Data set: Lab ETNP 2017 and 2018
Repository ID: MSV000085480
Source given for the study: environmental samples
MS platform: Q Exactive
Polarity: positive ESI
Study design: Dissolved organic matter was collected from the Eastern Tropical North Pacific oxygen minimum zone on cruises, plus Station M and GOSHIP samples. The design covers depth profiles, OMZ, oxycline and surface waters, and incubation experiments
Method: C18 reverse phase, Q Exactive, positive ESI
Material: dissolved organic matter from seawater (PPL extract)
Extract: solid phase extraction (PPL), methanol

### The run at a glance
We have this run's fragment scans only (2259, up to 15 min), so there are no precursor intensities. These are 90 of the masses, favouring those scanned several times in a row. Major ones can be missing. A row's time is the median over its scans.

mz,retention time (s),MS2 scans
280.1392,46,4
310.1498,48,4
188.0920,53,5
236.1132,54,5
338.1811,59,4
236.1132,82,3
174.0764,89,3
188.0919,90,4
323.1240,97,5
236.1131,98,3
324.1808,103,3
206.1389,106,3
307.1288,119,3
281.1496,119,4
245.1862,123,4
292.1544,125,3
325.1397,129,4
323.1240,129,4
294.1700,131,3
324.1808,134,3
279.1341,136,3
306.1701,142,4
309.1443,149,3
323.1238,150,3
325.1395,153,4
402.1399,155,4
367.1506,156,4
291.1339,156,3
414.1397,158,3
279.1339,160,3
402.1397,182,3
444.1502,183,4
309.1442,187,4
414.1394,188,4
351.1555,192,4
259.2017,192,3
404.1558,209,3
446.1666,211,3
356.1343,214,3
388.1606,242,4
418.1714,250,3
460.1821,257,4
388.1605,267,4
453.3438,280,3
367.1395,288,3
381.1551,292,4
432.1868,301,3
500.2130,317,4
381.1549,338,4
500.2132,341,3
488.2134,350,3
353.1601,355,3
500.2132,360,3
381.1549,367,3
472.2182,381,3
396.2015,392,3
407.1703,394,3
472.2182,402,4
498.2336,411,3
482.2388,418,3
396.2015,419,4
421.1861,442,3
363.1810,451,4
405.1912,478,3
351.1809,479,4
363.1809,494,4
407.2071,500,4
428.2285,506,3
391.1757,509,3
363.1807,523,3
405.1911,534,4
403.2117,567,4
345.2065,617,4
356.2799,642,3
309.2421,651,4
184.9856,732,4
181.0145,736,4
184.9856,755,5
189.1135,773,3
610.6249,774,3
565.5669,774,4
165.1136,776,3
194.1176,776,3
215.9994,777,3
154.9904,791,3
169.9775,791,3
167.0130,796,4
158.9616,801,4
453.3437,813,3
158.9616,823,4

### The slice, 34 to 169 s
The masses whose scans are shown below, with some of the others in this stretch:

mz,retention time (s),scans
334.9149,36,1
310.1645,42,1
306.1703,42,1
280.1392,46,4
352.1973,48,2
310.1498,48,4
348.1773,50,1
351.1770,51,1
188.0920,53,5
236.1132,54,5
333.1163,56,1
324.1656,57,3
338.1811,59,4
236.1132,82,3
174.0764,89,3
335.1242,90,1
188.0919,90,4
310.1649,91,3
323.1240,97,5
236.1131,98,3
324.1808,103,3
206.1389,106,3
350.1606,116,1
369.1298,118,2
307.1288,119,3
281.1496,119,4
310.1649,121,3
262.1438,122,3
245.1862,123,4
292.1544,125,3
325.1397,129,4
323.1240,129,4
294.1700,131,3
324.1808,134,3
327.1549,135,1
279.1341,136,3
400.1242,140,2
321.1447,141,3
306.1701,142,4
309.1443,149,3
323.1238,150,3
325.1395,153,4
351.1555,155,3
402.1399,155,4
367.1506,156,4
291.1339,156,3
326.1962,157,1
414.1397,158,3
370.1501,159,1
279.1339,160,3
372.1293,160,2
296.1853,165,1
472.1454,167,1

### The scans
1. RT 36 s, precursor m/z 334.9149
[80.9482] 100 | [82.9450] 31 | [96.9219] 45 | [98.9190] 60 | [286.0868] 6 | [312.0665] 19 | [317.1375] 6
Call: Reads as inorganic or metal-containing ion. (p = 0.80)

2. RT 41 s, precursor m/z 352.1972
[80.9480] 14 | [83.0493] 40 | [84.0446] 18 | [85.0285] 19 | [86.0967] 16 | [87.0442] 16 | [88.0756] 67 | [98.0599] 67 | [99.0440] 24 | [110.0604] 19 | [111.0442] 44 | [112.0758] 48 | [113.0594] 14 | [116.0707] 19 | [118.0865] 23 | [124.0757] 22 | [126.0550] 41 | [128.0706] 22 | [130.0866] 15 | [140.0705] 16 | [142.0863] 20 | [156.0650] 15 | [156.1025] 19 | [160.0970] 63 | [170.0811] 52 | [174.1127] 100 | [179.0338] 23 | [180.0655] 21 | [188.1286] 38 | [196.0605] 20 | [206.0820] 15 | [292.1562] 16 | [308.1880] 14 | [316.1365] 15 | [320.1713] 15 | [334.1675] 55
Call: Likely formula C15H29NO8 ([M+H]+, ion C15H30NO8+). A better scan would help confirm this. (p = 0.85).
Assigned peaks: 83.0493 C5H7O+; 84.0446 C4H6NO+; 85.0285 C4H5O2+; 86.0967 C5H12N+; 87.0442 C4H7O2+; 88.0756 C4H10NO+; 98.0599 C5H8NO+; 99.0440 C5H7O2+; 110.0604 C6H8NO+; 111.0442 C6H7O2+; 112.0758 C6H10NO+; 113.0594 C6H9O2+; 116.0707 C5H10NO2+; 118.0865 C5H12NO2+; 124.0757 C7H10NO+; 126.0550 C6H8NO2+; 128.0706 C6H10NO2+; 130.0866 C6H12NO2+; 140.0705 C7H10NO2+; 142.0863 C7H12NO2+; 156.0650 C7H10NO3+; 156.1025 C8H14NO2+; 160.0970 C7H14NO3+; 170.0811 C8H12NO3+; 174.1127 C8H16NO3+; 179.0338 C9H7O4+; 180.0655 C9H10NO3+; 188.1286 C9H18NO3+; 320.1713 C14H26NO7+ (CH4O lost)

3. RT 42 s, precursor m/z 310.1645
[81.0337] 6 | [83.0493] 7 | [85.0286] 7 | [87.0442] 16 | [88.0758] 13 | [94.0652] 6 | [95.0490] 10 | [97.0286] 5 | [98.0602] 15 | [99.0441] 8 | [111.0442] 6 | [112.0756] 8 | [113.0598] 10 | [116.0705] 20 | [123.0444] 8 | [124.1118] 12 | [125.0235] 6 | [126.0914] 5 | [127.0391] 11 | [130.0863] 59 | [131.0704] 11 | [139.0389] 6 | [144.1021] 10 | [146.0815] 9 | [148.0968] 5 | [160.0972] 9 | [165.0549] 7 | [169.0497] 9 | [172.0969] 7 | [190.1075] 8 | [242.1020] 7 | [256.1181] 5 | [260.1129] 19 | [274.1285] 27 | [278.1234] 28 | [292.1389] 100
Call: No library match. Formula: undetermined. Small ions: 160.0972 C7H14NO3+, 148.0968 C6H14NO3+, 146.0815 C6H12NO3+, 144.1021 C7H14NO2+, 131.0704 C6H11O3+, 130.0863 C6H12NO2+, 127.0391 C6H7O3+, 126.0914 C7H12NO+, 125.0235 C6H5O3+, 124.1118 C8H14N+, 123.0444 C7H7O2+, 116.0705 C5H10NO2+, 113.0598 C6H9O2+, 111.0442 C6H7O2+, 99.0441 C5H7O2+, 98.0602 C5H8NO+, 97.0286 C5H5O2+, 94.0652 C6H8N+, 88.0758 C4H10NO+, 87.0442 C4H7O2+, 85.0286 C4H5O2+, 83.0493 C5H7O+, 81.0337 C5H5O+.

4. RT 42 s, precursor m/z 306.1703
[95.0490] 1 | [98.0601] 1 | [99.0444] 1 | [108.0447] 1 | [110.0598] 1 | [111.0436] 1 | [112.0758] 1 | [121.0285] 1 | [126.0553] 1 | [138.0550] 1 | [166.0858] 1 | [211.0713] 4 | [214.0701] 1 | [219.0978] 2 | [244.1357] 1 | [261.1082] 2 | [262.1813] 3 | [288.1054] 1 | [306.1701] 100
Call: Likely formula C17H23NO4 ([M+H]+, ion C17H24NO4+). A better scan would help confirm this. (p = 0.76).
Assigned peaks: 95.0490 C6H7O+; 98.0601 C5H8NO+; 99.0444 C5H7O2+; 108.0447 C6H6NO+; 110.0598 C6H8NO+; 111.0436 C6H7O2+; 112.0758 C6H10NO+; 121.0285 C7H5O2+; 126.0553 C6H8NO2+; 138.0550 C7H8NO2+; 166.0858 C9H12NO2+; 262.1813 C16H24NO2+ (CO2 lost); 306.1701 C17H24NO4+ precursor

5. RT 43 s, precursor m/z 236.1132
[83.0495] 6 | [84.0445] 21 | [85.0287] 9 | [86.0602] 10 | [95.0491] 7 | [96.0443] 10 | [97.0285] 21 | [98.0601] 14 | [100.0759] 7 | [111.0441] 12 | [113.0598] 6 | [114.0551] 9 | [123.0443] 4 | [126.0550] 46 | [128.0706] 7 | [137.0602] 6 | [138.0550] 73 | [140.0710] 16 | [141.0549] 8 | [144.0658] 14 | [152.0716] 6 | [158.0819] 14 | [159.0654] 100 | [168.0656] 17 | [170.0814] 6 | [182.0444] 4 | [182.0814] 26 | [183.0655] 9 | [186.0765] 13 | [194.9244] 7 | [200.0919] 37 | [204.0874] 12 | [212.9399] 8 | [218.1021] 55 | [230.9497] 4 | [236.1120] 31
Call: Likely formula C9H17NO6 ([M+H]+, ion C9H18NO6+). (p = 0.85).
Assigned peaks: 83.0495 C5H7O+; 84.0445 C4H6NO+; 85.0287 C4H5O2+; 86.0602 C4H8NO+; 95.0491 C6H7O+; 96.0443 C5H6NO+; 97.0285 C5H5O2+; 98.0601 C5H8NO+; 100.0759 C5H10NO+; 111.0441 C6H7O2+; 113.0598 C6H9O2+; 114.0551 C5H8NO2+; 123.0443 C7H7O2+; 126.0550 C6H8NO2+; 128.0706 C6H10NO2+; 137.0602 C8H9O2+; 138.0550 C7H8NO2+; 140.0710 C7H10NO2+; 141.0549 C7H9O3+; 144.0658 C6H10NO3+ (C3H8O3 lost); 152.0716 C8H10NO2+; 158.0819 C7H12NO3+ (C2H6O3 lost); 159.0654 C7H11O4+ (C2H7NO2 lost); 168.0656 C8H10NO3+; 170.0814 C8H12NO3+; 182.0814 C9H12NO3+ (3 H2O lost); 183.0655 C9H11O4+ (2 H2O + NH3 lost); 186.0765 C8H12NO4+; 200.0919 C9H14NO4+ (2 H2O lost); 204.0874 C8H14NO5+ (CH4O lost); 218.1021 C9H16NO5+ (H2O lost); 236.1120 C9H18NO6+ precursor

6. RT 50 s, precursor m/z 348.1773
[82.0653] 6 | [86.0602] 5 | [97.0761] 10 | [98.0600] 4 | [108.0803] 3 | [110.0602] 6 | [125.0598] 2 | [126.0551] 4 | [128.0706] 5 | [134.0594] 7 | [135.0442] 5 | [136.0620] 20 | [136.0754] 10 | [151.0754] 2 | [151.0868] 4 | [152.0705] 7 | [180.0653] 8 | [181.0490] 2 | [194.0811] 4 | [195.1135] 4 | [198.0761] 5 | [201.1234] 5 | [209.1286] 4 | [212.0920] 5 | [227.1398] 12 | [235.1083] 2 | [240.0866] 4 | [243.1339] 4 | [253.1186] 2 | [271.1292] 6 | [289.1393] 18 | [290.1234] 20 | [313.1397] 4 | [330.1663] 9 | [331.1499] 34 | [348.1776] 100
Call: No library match. Formula: undetermined. Neutral losses: NH3 to 331.1499, H2O to 330.1663, H2O + NH3 to 313.1397. Small ions: 151.0868 C8H11N2O+, 126.0551 C6H8NO2+, 125.0598 C7H9O2+, 110.0602 C6H8NO+, 108.0803 C7H10N+, 97.0761 C5H9N2+, 86.0602 C4H8NO+, 82.0653 C5H8N+.

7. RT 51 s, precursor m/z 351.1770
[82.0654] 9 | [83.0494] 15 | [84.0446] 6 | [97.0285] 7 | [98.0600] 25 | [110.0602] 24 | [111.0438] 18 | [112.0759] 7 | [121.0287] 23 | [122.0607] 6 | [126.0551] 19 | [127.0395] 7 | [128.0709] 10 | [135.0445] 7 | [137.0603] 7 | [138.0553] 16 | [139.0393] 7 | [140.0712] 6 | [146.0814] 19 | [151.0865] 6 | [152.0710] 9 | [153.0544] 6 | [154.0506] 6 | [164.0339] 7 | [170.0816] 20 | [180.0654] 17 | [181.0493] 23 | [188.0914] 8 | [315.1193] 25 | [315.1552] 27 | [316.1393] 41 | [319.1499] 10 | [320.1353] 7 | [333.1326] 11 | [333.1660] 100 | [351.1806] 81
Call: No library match. Formula candidates: C14H27N2O8+, score 0.75; C15H31N2O3S2+, score 0.14. Top candidate: [M+H]+ of C14H26N2O8. Assuming C14H27N2O8+: peaks explained: 333.1660 C14H25N2O7+, 320.1353 C13H22NO8+, 319.1499 C13H23N2O7+, 316.1393 C14H22NO7+, 315.1552 C14H23N2O6+, 188.0914 C8H14NO4+, 181.0493 C9H9O4+, 180.0654 C9H10NO3+, 170.0816 C8H12NO3+, 164.0339 C8H6NO3+, 154.0506 C7H8NO3+, 153.0544 C8H9O3+, 152.0710 C8H10NO2+, 151.0865 C8H11N2O+, 146.0814 C6H12NO3+, 140.0712 C7H10NO2+, 139.0393 C7H7O3+, 138.0553 C7H8NO2+, 137.0603 C8H9O2+, 135.0445 C8H7O2+, 128.0709 C6H10NO2+, 127.0395 C6H7O3+, 126.0551 C6H8NO2+, 122.0607 C7H8NO+, 121.0287 C7H5O2+, 112.0759 C6H10NO+, 111.0438 C6H7O2+, 110.0602 C6H8NO+, 98.0600 C5H8NO+, 97.0285 C5H5O2+, 84.0446 C4H6NO+, 83.0494 C5H7O+, 82.0654 C5H8N+. Neutral losses: H2O to 333.1660, CH4O to 319.1499, H2O + NH3 to 316.1393, 2 H2O to 315.1552.

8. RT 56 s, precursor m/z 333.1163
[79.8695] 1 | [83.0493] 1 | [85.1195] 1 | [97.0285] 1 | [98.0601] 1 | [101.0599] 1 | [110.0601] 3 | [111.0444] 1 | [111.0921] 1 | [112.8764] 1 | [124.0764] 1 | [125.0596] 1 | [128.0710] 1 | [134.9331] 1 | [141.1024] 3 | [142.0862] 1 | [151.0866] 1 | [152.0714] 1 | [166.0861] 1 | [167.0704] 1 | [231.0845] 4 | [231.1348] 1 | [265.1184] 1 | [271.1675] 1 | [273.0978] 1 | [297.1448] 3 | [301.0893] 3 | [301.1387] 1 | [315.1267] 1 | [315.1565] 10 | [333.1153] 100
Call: Best ion formula, uncertain: C12H22NaO9+. A better scan would help confirm this.

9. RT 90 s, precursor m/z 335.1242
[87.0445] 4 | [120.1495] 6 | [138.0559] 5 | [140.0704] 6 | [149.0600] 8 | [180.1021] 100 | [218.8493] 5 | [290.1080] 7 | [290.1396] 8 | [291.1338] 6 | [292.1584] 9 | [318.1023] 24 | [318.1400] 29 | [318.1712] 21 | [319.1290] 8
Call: Best ion formula, uncertain: C16H19N2O6+. Another ion of the same compound would help confirm this. (p = 0.73).
Assigned peaks: 87.0445 C4H7O2+; 138.0559 C7H8NO2+; 140.0704 C7H10NO2+; 149.0600 C9H9O2+; 180.1021 C10H14NO2+; 291.1338 C15H19N2O4+ (CO2 lost)

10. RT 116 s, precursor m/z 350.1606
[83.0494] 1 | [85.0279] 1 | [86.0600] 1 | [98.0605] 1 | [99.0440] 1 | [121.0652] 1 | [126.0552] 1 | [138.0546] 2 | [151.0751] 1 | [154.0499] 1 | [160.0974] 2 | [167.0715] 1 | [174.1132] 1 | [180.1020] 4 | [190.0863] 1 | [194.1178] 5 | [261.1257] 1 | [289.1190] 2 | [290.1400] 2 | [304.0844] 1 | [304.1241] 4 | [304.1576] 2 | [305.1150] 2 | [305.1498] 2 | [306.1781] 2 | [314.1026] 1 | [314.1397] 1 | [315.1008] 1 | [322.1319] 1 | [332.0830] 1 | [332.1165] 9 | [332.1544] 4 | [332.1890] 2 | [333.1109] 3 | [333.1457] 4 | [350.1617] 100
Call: Best ion formula, uncertain: C18H24NO6+. A better scan would help confirm this.

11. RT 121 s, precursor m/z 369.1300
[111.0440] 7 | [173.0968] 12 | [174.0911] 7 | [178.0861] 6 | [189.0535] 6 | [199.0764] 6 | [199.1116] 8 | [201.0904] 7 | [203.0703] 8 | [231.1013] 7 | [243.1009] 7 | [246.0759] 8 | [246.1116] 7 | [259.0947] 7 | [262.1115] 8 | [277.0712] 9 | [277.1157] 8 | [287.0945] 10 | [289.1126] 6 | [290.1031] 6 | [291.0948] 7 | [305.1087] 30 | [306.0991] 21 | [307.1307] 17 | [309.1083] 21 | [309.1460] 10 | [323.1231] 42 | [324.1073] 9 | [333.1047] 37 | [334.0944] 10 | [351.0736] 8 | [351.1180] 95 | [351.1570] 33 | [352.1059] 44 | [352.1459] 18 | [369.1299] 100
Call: Ion formula C16H21N2O8+; adduct and structure open.

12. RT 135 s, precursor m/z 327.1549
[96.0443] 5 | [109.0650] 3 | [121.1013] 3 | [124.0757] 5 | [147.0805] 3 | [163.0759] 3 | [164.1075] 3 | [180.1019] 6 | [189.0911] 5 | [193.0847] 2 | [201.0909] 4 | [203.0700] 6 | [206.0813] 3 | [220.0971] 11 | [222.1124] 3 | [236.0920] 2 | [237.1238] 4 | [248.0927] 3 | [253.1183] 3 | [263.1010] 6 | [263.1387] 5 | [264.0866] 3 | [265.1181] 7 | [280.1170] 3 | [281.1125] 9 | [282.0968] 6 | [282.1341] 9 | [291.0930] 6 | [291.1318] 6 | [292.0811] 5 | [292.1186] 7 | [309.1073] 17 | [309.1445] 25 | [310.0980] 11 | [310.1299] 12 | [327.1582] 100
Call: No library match. Formula: undetermined. Neutral losses: H2O to 309.1445, H2O + NH3 to 292.1186, CH3NO to 282.1341, C2H6O to 281.1125. Small ions: 164.1075 C10H14NO+, 121.1013 C9H13+, 109.0650 C7H9O+.

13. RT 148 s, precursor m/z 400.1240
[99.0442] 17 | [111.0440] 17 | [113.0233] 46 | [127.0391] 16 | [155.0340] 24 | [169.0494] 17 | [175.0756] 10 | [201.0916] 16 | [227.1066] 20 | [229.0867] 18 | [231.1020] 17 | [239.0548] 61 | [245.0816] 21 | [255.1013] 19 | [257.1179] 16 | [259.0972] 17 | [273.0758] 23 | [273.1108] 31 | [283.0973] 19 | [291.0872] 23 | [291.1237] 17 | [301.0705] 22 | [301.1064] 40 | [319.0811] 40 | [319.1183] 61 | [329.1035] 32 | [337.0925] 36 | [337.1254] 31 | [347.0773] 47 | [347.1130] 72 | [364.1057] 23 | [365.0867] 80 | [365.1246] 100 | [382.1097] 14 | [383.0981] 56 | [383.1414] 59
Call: Best ion formula, uncertain: C17H22NO10+. (p = 0.85).
Assigned peaks: 99.0442 C5H7O2+; 111.0440 C6H7O2+; 113.0233 C5H5O3+; 127.0391 C6H7O3+; 155.0340 C7H7O4+; 169.0494 C8H9O4+; 175.0756 C11H11O2+; 201.0916 C13H13O2+; 227.1066 C15H15O2+; 229.0867 C14H13O3+; 231.1020 C14H15O3+; 239.0548 C11H11O6+; 245.0816 C14H13O4+; 255.1013 C16H15O3+; 257.1179 C16H17O3+; 259.0972 C15H15O4+; 273.0758 C15H13O5+; 291.0872 C15H15O6+; 291.1237 C16H19O5+; 301.0705 C16H13O6+; 319.0811 C16H15O7+; 337.0925 C16H17O8+ (CH5NO2 lost); 347.0773 C17H15O8+ (2 H2O + NH3 lost); 365.0867 C17H17O9+ (H2O + NH3 lost); 383.0981 C17H19O10+ (NH3 lost)

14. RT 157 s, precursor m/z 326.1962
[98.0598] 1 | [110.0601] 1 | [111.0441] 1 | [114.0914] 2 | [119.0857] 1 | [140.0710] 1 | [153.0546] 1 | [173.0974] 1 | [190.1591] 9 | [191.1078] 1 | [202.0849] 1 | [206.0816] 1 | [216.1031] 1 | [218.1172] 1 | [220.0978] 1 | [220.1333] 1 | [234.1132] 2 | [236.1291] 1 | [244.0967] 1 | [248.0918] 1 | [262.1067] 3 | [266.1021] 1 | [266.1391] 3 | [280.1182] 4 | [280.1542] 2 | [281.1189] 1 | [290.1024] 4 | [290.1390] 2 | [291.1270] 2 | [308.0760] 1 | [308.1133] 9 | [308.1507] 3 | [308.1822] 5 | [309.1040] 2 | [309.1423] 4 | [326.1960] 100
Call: Likely calcium adduct ion: CaC11H32N3O5+. (p = 0.65)

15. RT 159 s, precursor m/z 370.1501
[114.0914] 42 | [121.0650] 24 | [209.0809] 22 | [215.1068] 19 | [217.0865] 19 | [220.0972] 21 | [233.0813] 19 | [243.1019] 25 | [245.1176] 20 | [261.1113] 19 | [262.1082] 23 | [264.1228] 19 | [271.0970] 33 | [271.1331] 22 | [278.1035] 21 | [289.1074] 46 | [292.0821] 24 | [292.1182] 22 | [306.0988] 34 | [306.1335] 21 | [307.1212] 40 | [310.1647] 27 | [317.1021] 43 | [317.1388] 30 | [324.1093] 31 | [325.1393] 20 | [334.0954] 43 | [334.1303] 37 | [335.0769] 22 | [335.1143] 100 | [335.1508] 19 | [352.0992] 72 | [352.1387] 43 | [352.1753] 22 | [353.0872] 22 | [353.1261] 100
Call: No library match. Formula: undetermined. Neutral losses: H2O to 352.1387, C2H6O to 324.1093, CH2O2 + H2O to 306.1335. Small ions: 121.0650 C8H9O+, 114.0914 C6H12NO+.

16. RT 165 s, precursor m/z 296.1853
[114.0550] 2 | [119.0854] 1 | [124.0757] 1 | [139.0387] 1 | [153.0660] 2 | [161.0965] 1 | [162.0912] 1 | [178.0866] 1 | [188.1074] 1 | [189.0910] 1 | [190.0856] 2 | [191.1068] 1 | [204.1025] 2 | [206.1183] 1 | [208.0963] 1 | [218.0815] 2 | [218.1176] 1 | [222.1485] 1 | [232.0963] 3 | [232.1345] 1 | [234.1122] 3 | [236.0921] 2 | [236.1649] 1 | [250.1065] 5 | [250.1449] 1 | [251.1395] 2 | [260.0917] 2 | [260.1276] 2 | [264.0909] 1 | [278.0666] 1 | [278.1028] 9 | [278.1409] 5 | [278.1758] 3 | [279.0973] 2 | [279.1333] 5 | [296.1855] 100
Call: Best ion formula, uncertain: C16H26NO4+.

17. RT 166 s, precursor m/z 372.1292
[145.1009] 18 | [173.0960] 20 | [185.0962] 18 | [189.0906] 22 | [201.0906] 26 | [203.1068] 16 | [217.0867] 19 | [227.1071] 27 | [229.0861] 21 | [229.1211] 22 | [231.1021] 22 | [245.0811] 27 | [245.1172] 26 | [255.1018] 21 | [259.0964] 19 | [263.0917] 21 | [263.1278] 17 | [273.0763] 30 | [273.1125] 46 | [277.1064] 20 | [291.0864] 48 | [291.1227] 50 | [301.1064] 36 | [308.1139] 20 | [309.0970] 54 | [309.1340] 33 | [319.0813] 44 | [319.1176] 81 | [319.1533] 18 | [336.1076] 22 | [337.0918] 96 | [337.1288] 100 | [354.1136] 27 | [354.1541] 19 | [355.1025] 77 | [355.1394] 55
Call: Ion formula C16H22NO9+; adduct and structure open. (p = 1.00).
Assigned peaks: 145.1009 C11H13+; 173.0960 C12H13O+; 185.0962 C13H13O+; 189.0906 C12H13O2+; 201.0906 C13H13O2+; 203.1068 C13H15O2+; 217.0867 C13H13O3+; 227.1071 C15H15O2+; 229.0861 C14H13O3+; 231.1021 C14H15O3+; 245.0811 C14H13O4+; 245.1172 C15H17O3+; 259.0964 C15H15O4+; 263.0917 C14H15O5+; 263.1278 C15H19O4+; 273.0763 C15H13O5+; 277.1064 C15H17O5+ (CH5NO4 lost); 291.0864 C15H15O6+; 308.1139 C15H18NO6+ (CH2O2 + H2O lost); 309.0970 C15H17O7+ (CH5NO2 lost); 319.0813 C16H15O7+ (2 H2O + NH3 lost); 336.1076 C16H18NO7+ (2 H2O lost); 337.0918 C16H17O8+ (H2O + NH3 lost); 355.1025 C16H19O9+ (NH3 lost)

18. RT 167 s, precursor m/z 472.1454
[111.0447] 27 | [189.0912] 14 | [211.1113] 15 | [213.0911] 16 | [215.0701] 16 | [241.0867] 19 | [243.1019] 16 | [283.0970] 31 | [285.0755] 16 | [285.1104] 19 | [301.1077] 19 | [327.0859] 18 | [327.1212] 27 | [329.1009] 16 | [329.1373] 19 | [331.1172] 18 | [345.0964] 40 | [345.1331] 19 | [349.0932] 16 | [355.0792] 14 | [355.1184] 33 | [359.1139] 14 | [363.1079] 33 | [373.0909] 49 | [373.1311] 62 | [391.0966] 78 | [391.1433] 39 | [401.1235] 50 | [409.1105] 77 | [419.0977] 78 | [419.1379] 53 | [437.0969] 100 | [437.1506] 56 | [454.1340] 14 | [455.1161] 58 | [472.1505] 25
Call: Likely formula C20H22O12 ([M+NH4]+, ion C20H26NO12+).

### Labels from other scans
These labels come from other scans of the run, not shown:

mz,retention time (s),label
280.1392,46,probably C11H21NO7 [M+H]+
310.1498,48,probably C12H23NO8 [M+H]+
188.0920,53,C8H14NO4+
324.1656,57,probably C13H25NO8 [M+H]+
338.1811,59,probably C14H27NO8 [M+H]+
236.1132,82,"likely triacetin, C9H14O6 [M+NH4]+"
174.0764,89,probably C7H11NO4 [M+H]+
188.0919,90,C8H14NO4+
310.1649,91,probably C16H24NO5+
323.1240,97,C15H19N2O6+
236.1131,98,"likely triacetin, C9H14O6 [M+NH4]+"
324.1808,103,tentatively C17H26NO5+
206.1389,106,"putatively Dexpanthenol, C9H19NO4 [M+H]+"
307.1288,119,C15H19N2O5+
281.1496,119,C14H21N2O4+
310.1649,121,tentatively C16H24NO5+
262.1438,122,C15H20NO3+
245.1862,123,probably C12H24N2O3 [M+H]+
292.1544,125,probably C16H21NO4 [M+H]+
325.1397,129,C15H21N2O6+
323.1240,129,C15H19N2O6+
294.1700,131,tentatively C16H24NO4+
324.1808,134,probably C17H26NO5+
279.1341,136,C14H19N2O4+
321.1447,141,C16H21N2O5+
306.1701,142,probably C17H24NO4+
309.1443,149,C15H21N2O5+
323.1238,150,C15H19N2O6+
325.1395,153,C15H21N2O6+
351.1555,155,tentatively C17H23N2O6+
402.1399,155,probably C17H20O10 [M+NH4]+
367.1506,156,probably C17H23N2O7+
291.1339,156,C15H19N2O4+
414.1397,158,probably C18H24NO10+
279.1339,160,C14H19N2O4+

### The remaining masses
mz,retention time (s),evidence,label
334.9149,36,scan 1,probably an inorganic or metal-containing ion
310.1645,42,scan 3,unknown
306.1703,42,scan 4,probably C17H23NO4 [M+H]+
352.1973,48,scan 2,probably C15H29NO8 [M+H]+
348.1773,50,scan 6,unknown
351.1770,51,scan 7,unknown
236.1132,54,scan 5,probably C9H17NO6 [M+H]+
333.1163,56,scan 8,tentatively C12H22NaO9+
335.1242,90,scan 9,tentatively C16H19N2O6+
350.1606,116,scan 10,tentatively C18H24NO6+
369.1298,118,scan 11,probably C16H21N2O8+
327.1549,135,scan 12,unknown
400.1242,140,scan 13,tentatively C17H22NO10+
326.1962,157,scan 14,probably a calcium adduct ion
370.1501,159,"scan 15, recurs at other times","unknown (perhaps background, or a peak's tail)"
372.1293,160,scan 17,C16H22NO9+
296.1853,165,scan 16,tentatively C16H26NO4+
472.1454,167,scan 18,probably C20H22O12 [M+NH4]+